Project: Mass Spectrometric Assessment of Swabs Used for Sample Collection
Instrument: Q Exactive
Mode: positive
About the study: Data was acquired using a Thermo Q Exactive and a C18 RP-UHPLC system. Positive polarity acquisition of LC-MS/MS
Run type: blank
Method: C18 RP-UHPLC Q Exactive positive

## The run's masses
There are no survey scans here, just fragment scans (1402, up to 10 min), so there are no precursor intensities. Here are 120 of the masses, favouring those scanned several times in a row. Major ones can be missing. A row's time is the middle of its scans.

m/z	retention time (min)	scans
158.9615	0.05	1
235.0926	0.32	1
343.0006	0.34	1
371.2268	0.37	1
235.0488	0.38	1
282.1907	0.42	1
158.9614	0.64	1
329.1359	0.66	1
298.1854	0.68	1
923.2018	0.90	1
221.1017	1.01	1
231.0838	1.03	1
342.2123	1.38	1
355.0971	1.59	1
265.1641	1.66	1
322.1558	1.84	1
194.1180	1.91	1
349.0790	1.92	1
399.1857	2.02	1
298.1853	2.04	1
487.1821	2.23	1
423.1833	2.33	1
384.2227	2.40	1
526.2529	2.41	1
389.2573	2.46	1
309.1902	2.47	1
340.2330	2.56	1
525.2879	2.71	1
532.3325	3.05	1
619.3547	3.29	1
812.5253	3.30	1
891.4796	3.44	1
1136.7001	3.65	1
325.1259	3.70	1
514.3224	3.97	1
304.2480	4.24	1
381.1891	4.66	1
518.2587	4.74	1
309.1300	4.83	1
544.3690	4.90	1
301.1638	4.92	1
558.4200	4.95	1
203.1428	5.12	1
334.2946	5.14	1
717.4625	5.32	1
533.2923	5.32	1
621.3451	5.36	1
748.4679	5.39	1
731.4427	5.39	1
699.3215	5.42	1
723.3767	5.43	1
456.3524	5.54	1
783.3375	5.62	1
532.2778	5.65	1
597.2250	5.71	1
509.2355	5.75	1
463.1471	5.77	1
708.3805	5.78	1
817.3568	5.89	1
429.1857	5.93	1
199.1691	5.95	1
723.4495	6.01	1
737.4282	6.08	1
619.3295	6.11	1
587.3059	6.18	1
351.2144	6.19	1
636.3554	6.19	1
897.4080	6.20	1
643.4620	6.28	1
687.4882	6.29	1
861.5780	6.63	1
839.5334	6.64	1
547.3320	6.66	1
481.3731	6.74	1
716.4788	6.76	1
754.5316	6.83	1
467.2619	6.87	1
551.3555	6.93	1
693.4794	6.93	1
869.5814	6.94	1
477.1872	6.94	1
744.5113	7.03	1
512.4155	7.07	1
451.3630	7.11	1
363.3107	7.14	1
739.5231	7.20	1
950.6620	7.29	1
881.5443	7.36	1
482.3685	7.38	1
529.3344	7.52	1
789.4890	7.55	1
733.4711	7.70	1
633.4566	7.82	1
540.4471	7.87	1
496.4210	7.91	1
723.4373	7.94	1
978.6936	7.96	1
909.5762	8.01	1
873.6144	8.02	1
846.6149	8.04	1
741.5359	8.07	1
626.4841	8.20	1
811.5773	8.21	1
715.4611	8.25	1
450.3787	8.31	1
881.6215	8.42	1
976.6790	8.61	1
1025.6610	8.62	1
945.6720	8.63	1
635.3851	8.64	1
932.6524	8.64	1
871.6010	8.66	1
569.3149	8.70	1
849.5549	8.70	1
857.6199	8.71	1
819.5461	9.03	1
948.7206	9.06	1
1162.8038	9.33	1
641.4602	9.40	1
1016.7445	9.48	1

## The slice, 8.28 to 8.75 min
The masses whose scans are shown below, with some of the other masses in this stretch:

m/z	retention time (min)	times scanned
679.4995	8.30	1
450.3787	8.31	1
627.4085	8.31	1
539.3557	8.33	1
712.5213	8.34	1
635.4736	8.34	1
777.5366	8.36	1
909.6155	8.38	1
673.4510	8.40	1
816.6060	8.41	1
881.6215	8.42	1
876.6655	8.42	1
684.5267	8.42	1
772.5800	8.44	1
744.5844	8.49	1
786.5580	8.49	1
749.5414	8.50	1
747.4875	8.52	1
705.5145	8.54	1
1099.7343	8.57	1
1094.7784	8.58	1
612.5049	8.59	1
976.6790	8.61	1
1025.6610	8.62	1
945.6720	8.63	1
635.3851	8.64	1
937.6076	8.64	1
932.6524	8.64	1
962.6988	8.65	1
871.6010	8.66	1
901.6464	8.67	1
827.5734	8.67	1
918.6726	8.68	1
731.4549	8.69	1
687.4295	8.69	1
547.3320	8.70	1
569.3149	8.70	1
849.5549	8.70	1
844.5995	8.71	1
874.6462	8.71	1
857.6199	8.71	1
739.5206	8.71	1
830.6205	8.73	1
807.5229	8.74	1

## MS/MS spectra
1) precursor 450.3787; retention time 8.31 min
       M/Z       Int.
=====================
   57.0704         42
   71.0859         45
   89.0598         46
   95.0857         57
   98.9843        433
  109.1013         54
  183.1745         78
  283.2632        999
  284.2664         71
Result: Composition C24H52NO6+; not identified further. Much of the strong signal is not assigned to this ion.

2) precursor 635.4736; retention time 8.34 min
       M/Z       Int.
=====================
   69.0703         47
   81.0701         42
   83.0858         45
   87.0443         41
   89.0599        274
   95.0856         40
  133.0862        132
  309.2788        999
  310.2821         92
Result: Composition C34H67O10+; not identified further. (p = 0.98). Likely class: Fatty Acyls.
Assigned peaks: 309.2788 C20H37O2+; 95.0856 C7H11+; 87.0443 C4H7O2+; 83.0858 C6H11+; 81.0701 C6H9+; 69.0703 C5H9+

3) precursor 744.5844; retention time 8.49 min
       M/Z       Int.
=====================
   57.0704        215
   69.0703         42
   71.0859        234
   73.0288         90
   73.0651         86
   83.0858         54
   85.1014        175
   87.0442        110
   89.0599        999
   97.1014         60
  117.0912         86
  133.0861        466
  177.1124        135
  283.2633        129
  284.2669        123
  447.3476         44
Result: Ion C38H82NO12+, likely [M+NH4]+ of C38H78O12; structure open. (p = 0.97).
Candidates for C38H78O12 [M+NH4]+, with the chance of each: 44% CCCCCCCCCCCCCCCCOCCOCCOCCOCCOCCOCCOCCOCCOCCOCCOCCO; 56% none of these
Assigned peaks: 283.2633 C18H35O2+; 117.0912 C6H13O2+; 97.1014 C7H13+; 89.0599 C4H9O2+; 87.0442 C4H7O2+; 85.1014 C6H13+; 83.0858 C6H11+; 73.0651 C4H9O+; 73.0288 C3H5O2+; 71.0859 C5H11+; 69.0703 C5H9+; 57.0704 C4H9+

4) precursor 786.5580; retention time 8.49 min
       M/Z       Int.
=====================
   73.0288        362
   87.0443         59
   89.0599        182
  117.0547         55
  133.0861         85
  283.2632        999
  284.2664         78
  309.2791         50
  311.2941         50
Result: Small ions: 117.0547 C5H9O3+, 89.0599 C4H9O2+, 87.0443 C4H7O2+, 73.0288 C3H5O2+. Commonly read as 89.0599 (polyethylene glycol unit), though other structures fit. No confident formula. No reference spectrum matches.

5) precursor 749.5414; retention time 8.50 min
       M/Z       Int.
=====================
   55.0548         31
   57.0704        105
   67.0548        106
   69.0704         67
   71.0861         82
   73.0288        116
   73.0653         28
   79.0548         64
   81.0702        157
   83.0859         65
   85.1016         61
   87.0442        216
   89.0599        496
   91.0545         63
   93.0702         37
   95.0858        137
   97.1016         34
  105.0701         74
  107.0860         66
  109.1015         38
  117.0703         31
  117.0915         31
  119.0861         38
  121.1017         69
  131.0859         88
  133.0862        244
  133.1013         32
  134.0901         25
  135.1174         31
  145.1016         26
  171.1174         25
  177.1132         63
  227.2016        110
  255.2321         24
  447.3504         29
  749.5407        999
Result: Comes out with scan 3, and the two masses fit one molecule, C38H78O12, as [M+NH4]+ there and [M+Na]+ here. Tentatively CCCCCCCCCCCCCCCCOCCOCCOCCOCCOCCOCCOCCOCCOCCOCCOCCO or a related isomer (C38H78O12, [M+Na]+). (p = 0.51). Likely class: Organooxygen compounds. This ion alone may not settle the call.
Assigned peaks: 749.5407 C38H78NaO12+ precursor; 255.2321 C16H31O2+; 227.2016 C14H27O2+; 171.1174 C13H15+; 145.1016 C11H13+; 135.1174 C10H15+; 131.0859 C10H11+; 121.1017 C9H13+; 119.0861 C9H11+; 117.0915 C6H13O2+; 117.0703 C9H9+; 109.1015 C8H13+; 107.0860 C8H11+; 105.0701 C8H9+; 97.1016 C7H13+; 95.0858 C7H11+; 93.0702 C7H9+; 91.0545 C7H7+; 89.0599 C4H9O2+; 87.0442 C4H7O2+; 85.1016 C6H13+; 83.0859 C6H11+; 81.0702 C6H9+; 79.0548 C6H7+; 73.0653 C4H9O+; 73.0288 C3H5O2+; 71.0861 C5H11+; 69.0704 C5H9+; 67.0548 C5H7+; 57.0704 C4H9+; 55.0548 C4H7+

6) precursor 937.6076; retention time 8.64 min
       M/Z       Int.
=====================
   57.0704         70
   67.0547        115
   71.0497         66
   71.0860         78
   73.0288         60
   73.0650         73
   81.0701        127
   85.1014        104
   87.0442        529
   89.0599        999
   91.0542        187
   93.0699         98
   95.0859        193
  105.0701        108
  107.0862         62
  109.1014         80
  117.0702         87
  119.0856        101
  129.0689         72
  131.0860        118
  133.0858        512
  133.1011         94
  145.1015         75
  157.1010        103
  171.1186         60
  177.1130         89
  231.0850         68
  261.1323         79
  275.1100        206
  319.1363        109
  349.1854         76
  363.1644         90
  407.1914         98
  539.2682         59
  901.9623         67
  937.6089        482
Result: Ion C46H90NaO17+, likely [M+Na]+ of C46H90O17; structure open. (p = 0.91). Likely class: Carboxylic acids and derivatives. This ion alone may not settle the call.
Assigned peaks: 937.6089 C46H90NaO17+ precursor; 407.1914 C18H31O10+; 349.1854 C16H29O8+; 319.1363 C12H24NaO8+; 275.1100 C10H20NaO7+; 231.0850 C8H16NaO6+; 157.1010 C12H13+; 145.1015 C11H13+; 131.0860 C10H11+; 119.0856 C9H11+; 117.0702 C9H9+; 109.1014 C8H13+; 107.0862 C8H11+; 105.0701 C8H9+; 95.0859 C7H11+; 93.0699 C7H9+; 91.0542 C7H7+; 89.0599 C4H9O2+; 87.0442 C4H7O2+; 85.1014 C6H13+; 81.0701 C6H9+; 73.0650 C4H9O+; 73.0288 C3H5O2+; 71.0860 C5H11+; 71.0497 C4H7O+; 67.0547 C5H7+; 57.0704 C4H9+

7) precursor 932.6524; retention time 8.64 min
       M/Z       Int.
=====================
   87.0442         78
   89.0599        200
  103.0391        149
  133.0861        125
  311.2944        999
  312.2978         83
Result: Appears at about the same time as scan 6, and the two masses fit one molecule, C46H90O17, as [M+Na]+ there and [M+NH4]+ here. So this ion is probably C46H94NO17+.
Candidates for C46H90O17 [M+NH4]+, with the chance of each: 19% CCCCCCCCCCCCCCCCCC(=O)OCCOCCOCCOCCOCCOCCOCCOCCOCCOCCOCCOCCOCCOCC(=O)O (in silico); 81% none of these
Assigned peaks: 311.2944 C20H39O2+; 103.0391 C4H7O3+; 89.0599 C4H9O2+; 87.0442 C4H7O2+

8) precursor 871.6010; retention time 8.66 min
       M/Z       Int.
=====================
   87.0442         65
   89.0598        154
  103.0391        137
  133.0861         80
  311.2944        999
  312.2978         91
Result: Tentatively CCCCCCCCCCCCCCCCCC(=O)OCCOCCOCCOCCOCCOCCOCCOCCOCCOCCOCCOCCOCC(=O)O or a related isomer (C44H86O16, [M+H]+). (p = 0.52).
Assigned peaks: 311.2944 C20H39O2+; 103.0391 C4H7O3+; 89.0598 C4H9O2+; 87.0442 C4H7O2+

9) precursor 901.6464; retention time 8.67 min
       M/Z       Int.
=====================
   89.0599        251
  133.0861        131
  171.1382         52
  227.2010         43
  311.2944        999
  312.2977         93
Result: Tentative composition C46H93O16+. (p = 0.62).
Candidates for C46H92O16 [M+H]+, with the chance of each: 49% CCCCCCCCCCCCCCCCCC(=O)OCCOCCOCCOCCOCCOCCOCCOCCOCCOCCOCCOCCOCCOCCO; 51% none of these
Assigned peaks: 311.2944 C20H39O2+; 227.2010 C14H27O2+; 171.1382 C10H19O2+; 89.0599 C4H9O2+

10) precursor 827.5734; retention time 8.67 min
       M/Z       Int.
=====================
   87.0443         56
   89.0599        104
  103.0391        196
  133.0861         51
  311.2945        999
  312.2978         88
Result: Tentatively CCCCCCCCCCCCCCCCCC(=O)OCCOCCOCCOCCOCCOCCOCCOCCOCCOCCOCCOCC(=O)O or a related isomer (C42H82O15, [M+H]+). (p = 0.64).
Assigned peaks: 311.2945 C20H39O2+; 103.0391 C4H7O3+; 89.0599 C4H9O2+; 87.0443 C4H7O2+

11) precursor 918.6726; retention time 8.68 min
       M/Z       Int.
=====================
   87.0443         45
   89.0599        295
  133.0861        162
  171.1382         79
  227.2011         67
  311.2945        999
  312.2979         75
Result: Likely CCCCCCCCCCCCCCCCCC(=O)OCCOCCOCCOCCOCCOCCOCCOCCOCCOCCOCCOCCOCCOCCO or a close isomer (C46H92O16, [M+NH4]+). (p = 0.70).
Assigned peaks: 311.2945 C20H39O2+; 227.2011 C14H27O2+; 171.1382 C10H19O2+; 89.0599 C4H9O2+; 87.0443 C4H7O2+

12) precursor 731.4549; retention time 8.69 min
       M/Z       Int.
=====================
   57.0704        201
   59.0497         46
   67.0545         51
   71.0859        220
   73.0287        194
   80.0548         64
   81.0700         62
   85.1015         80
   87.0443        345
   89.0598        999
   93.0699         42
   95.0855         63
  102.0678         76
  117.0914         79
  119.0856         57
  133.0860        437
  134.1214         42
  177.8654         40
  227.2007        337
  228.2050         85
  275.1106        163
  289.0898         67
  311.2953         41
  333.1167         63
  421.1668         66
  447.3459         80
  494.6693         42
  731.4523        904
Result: Small ions: 119.0856 C9H11+, 117.0914 C6H13O2+, 95.0855 C7H11+, 89.0598 C4H9O2+, 87.0443 C4H7O2+, 85.1015 C6H13+, 81.0700 C6H9+, 73.0287 C3H5O2+, 71.0859 C5H11+, 67.0545 C5H7+, 57.0704 C4H9+. Commonly read as 89.0598 (polyethylene glycol unit), though other structures fit. No confident formula. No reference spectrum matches.

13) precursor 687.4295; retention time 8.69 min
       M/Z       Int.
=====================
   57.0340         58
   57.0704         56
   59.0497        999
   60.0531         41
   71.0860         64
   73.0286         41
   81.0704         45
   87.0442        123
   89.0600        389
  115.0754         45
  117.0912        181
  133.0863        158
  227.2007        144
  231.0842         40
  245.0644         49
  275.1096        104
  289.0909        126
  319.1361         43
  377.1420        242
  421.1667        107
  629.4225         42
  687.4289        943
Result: Small ions: 117.0912 C6H13O2+, 89.0600 C4H9O2+, 87.0442 C4H7O2+, 71.0860 C5H11+, 59.0497 C3H7O+, 57.0704 C4H9+, 57.0340 C3H5O+. Commonly read as 89.0600 (polyethylene glycol unit), though other structures fit. No confident formula. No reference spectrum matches.

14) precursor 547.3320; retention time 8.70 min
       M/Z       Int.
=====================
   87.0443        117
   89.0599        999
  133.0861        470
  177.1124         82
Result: Likely dodecaethylene glycol, OCCOCCOCCOCCOCCOCCOCCOCCOCCOCCOCCOCCO or a close isomer (C24H50O13, [M+H]+). (p = 0.82).
Candidates for C24H50O13 [M+H]+, with the chance of each: 42% dodecaethylene glycol, OCCOCCOCCOCCOCCOCCOCCOCCOCCOCCOCCOCCO; 58% none of these
Assigned peaks: 89.0599 C4H9O2+; 87.0443 C4H7O2+

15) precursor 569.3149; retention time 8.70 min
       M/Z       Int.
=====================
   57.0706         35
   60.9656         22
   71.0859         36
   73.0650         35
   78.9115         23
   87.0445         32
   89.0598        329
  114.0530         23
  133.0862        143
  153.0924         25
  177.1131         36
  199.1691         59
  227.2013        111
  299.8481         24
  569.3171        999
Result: Elutes with scan 14, and the two masses fit one molecule, C24H50O13, as [M+H]+ there and [M+Na]+ here. [M+Na]+ of C24H50O13, probably dodecaethylene glycol, OCCOCCOCCOCCOCCOCCOCCOCCOCCOCCOCCOCCO. (p = 0.83).
Candidates for C24H50O13 [M+Na]+, with the chance of each: 83% dodecaethylene glycol, OCCOCCOCCOCCOCCOCCOCCOCCOCCOCCOCCOCCO; 17% none of these
Assigned peaks: 569.3171 C24H50NaO13+ precursor; 227.2013 C14H27O2+; 199.1691 C12H23O2+; 89.0598 C4H9O2+ from *CCOCCO; 87.0445 C4H7O2+; 73.0650 C4H9O+; 71.0859 C5H11+; 57.0706 C4H9+

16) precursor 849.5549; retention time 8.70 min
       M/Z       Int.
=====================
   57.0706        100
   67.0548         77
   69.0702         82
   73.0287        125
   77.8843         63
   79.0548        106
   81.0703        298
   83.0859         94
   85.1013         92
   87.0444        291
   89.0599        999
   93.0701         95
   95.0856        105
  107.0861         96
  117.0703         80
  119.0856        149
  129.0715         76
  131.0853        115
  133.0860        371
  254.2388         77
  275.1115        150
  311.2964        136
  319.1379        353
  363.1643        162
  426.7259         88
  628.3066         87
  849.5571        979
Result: Elutes with scan 10, and together they fit one molecule, C42H82O15, as [M+H]+ there and [M+Na]+ here. That would make the ion C42H82NaO15+.
Assigned peaks: 849.5571 C42H82NaO15+ precursor; 275.1115 C10H20NaO7+; 131.0853 C10H11+; 119.0856 C9H11+; 117.0703 C9H9+; 107.0861 C8H11+; 95.0856 C7H11+; 93.0701 C7H9+; 89.0599 C4H9O2+; 87.0444 C4H7O2+; 85.1013 C6H13+; 83.0859 C6H11+; 81.0703 C6H9+; 79.0548 C6H7+; 73.0287 C3H5O2+; 69.0702 C5H9+; 67.0548 C5H7+; 57.0706 C4H9+

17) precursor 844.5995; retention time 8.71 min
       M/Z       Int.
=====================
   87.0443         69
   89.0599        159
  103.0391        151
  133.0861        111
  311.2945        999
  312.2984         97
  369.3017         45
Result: Appears at about the same time as scan 10, and together they fit one molecule, C42H82O15, as [M+H]+ there and [M+NH4]+ here. Tentatively CCCCCCCCCCCCCCCCCC(=O)OCCOCCOCCOCCOCCOCCOCCOCCOCCOCCOCCOCC(=O)O or a related isomer (C42H82O15, [M+NH4]+). (p = 0.69). Likely class: Carboxylic acids and derivatives.
Assigned peaks: 369.3017 C22H41O4+; 311.2945 C20H39O2+; 103.0391 C4H7O3+; 89.0599 C4H9O2+; 87.0443 C4H7O2+

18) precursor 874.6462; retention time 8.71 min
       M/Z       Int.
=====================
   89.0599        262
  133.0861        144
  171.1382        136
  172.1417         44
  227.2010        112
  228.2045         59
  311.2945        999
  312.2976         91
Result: Ion C44H92NO15+, likely [M+NH4]+ of C44H88O15; structure open. (p = 0.87).
Candidates for C44H88O15 [M+NH4]+, with the chance of each: 22% CCCCCCCCCCCCCCCCCC(=O)OCCOCCOCCOCCOCCOCCOCCOCCOCCOCCOCCOCCOCCO (in silico); 78% none of these
Assigned peaks: 311.2945 C20H39O2+; 227.2010 C14H27O2+; 171.1382 C10H19O2+; 89.0599 C4H9O2+

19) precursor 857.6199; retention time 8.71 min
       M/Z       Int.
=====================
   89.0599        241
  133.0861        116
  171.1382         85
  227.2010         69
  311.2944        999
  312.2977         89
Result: Appears at about the same time as scan 18, and together they fit one molecule, C44H88O15, as [M+NH4]+ there and [M+H]+ here. So this ion is probably C44H89O15+.
Assigned peaks: 311.2944 C20H39O2+; 227.2010 C14H27O2+; 171.1382 C10H19O2+; 89.0599 C4H9O2+

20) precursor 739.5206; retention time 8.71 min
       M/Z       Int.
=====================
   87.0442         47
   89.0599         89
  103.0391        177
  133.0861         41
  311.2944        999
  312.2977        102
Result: Likely CCCCCCCCCCCCCCCCCC(=O)OCCOCCOCCOCCOCCOCCOCCOCCOCCOCC(=O)O or a close isomer (C38H74O13, [M+H]+). (p = 0.74).
Assigned peaks: 311.2944 C20H39O2+; 103.0391 C4H7O3+; 89.0599 C4H9O2+; 87.0442 C4H7O2+

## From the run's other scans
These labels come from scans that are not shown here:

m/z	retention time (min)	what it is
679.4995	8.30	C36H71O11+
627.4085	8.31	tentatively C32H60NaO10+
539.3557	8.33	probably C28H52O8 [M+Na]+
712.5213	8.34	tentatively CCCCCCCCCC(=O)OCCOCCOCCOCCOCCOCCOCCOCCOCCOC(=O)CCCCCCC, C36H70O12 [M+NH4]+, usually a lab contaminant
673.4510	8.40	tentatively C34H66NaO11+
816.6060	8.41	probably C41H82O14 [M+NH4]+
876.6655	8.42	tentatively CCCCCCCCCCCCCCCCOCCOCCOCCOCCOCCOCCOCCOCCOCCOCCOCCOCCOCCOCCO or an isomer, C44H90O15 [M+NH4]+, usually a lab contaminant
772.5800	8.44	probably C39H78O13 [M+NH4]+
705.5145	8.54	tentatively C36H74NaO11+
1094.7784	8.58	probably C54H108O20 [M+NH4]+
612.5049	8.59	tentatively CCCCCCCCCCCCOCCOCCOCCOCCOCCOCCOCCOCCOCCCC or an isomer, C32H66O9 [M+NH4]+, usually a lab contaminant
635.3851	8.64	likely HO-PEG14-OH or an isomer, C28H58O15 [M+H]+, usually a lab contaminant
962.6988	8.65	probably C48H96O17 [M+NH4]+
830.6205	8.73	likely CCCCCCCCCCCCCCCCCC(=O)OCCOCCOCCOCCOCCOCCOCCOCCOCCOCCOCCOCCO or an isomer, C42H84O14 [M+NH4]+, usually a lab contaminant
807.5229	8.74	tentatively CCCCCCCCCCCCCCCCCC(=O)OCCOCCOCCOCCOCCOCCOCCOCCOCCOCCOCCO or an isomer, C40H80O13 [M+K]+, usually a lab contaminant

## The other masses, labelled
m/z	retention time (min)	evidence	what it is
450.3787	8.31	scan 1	probably C24H52NO6+ (the spectrum may be mixed)
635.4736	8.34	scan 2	C34H67O10+
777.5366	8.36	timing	probably [M+Na]+ of the molecule that gives 772.5800 (C39H78O13)
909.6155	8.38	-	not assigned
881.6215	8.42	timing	probably [M+Na]+ of the molecule that gives 876.6655 (C44H90O15), usually a lab contaminant
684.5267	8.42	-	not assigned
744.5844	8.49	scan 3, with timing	probably [M+NH4]+ of the molecule that gives 749.5414 (C38H78O12), usually a lab contaminant
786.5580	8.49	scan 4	not assigned
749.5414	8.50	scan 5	tentatively CCCCCCCCCCCCCCCCOCCOCCOCCOCCOCCOCCOCCOCCOCCOCCOCCO or an isomer, C38H78O12 [M+Na]+, usually a lab contaminant
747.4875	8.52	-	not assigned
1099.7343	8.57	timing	probably [M+Na]+ of the molecule that gives 1094.7784 (C54H108O20)
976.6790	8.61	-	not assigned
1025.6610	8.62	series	likely a PEG-type polymer or detergent, in a series with steps of C2H4O
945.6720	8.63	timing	probably [M+H]+ of the molecule that gives 962.6988 (C48H96O17)
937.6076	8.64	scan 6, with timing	probably [M+Na]+ of the molecule that gives 932.6524 (C46H90O17)
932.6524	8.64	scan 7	probably C46H90O17 [M+NH4]+
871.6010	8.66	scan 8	tentatively CCCCCCCCCCCCCCCCCC(=O)OCCOCCOCCOCCOCCOCCOCCOCCOCCOCCOCCOCCOCC(=O)O or an isomer, C44H86O16 [M+H]+, usually a lab contaminant
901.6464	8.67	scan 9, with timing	probably [M+H]+ of the molecule that gives 918.6726 (C46H92O16), usually a lab contaminant
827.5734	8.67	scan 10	tentatively CCCCCCCCCCCCCCCCCC(=O)OCCOCCOCCOCCOCCOCCOCCOCCOCCOCCOCCOCC(=O)O or an isomer, C42H82O15 [M+H]+, usually a lab contaminant
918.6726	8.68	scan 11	likely CCCCCCCCCCCCCCCCCC(=O)OCCOCCOCCOCCOCCOCCOCCOCCOCCOCCOCCOCCOCCOCCO or an isomer, C46H92O16 [M+NH4]+, usually a lab contaminant
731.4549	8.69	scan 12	not assigned
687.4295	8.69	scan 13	not assigned
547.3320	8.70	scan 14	likely dodecaethylene glycol or an isomer, C24H50O13 [M+H]+, usually a lab contaminant
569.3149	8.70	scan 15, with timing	probably [M+Na]+ of the molecule that gives 547.3320 (likely dodecaethylene glycol or an isomer), usually a lab contaminant
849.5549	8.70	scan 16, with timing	probably [M+Na]+ of the molecule that gives 827.5734 (C42H82O15), usually a lab contaminant
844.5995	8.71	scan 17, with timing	probably [M+NH4]+ of the molecule that gives 827.5734 (C42H82O15), usually a lab contaminant
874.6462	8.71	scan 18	probably C44H88O15 [M+NH4]+
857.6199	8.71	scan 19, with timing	probably [M+H]+ of the molecule that gives 874.6462 (C44H88O15)
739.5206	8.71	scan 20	likely CCCCCCCCCCCCCCCCCC(=O)OCCOCCOCCOCCOCCOCCOCCOCCOCCOCC(=O)O or an isomer, C38H74O13 [M+H]+, usually a lab contaminant

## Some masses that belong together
- At 8.42 min, 2 masses probably come from one molecule, tentatively CCCCCCCCCCCCCCCCOCCOCCOCCOCCOCCOCCOCCOCCOCCOCCOCCOCCOCCOCCO or an isomer (C44H90O15), usually a lab contaminant: 876.6655 [M+NH4]+ and 881.6215 [M+Na]+.
- At 8.44 min, 2 masses probably come from one molecule, C39H78O13: 772.5800 [M+NH4]+ and 777.5366 [M+Na]+.
- At 8.50 min, 2 masses probably come from one molecule, tentatively CCCCCCCCCCCCCCCCOCCOCCOCCOCCOCCOCCOCCOCCOCCOCCOCCO or an isomer (C38H78O12), usually a lab contaminant: 749.5414 [M+Na]+ and 744.5844 [M+NH4]+.
- At 8.58 min, 2 masses probably come from one molecule, C54H108O20: 1094.7784 [M+NH4]+ and 1099.7343 [M+Na]+.
- At 8.64 min, 2 masses probably come from one molecule, C46H90O17: 932.6524 [M+NH4]+ and 937.6076 [M+Na]+.
- At 8.65 min, 2 masses probably come from one molecule, C48H96O17: 962.6988 [M+NH4]+ and 945.6720 [M+H]+.
- At 8.67 min, 3 masses probably come from one molecule, tentatively CCCCCCCCCCCCCCCCCC(=O)OCCOCCOCCOCCOCCOCCOCCOCCOCCOCCOCCOCC(=O)O or an isomer (C42H82O15), usually a lab contaminant: 827.5734 [M+H]+, 849.5549 [M+Na]+ and 844.5995 [M+NH4]+.
- At 8.68 min, 2 masses probably come from one molecule, likely CCCCCCCCCCCCCCCCCC(=O)OCCOCCOCCOCCOCCOCCOCCOCCOCCOCCOCCOCCOCCOCCO or an isomer (C46H92O16), usually a lab contaminant: 918.6726 [M+NH4]+ and 901.6464 [M+H]+.
- At 8.70 min, 2 masses probably come from one molecule, likely dodecaethylene glycol or an isomer (C24H50O13), usually a lab contaminant: 547.3320 [M+H]+ and 569.3149 [M+Na]+.
- At 8.71 min, 2 masses probably come from one molecule, C44H88O15: 874.6462 [M+NH4]+ and 857.6199 [M+H]+.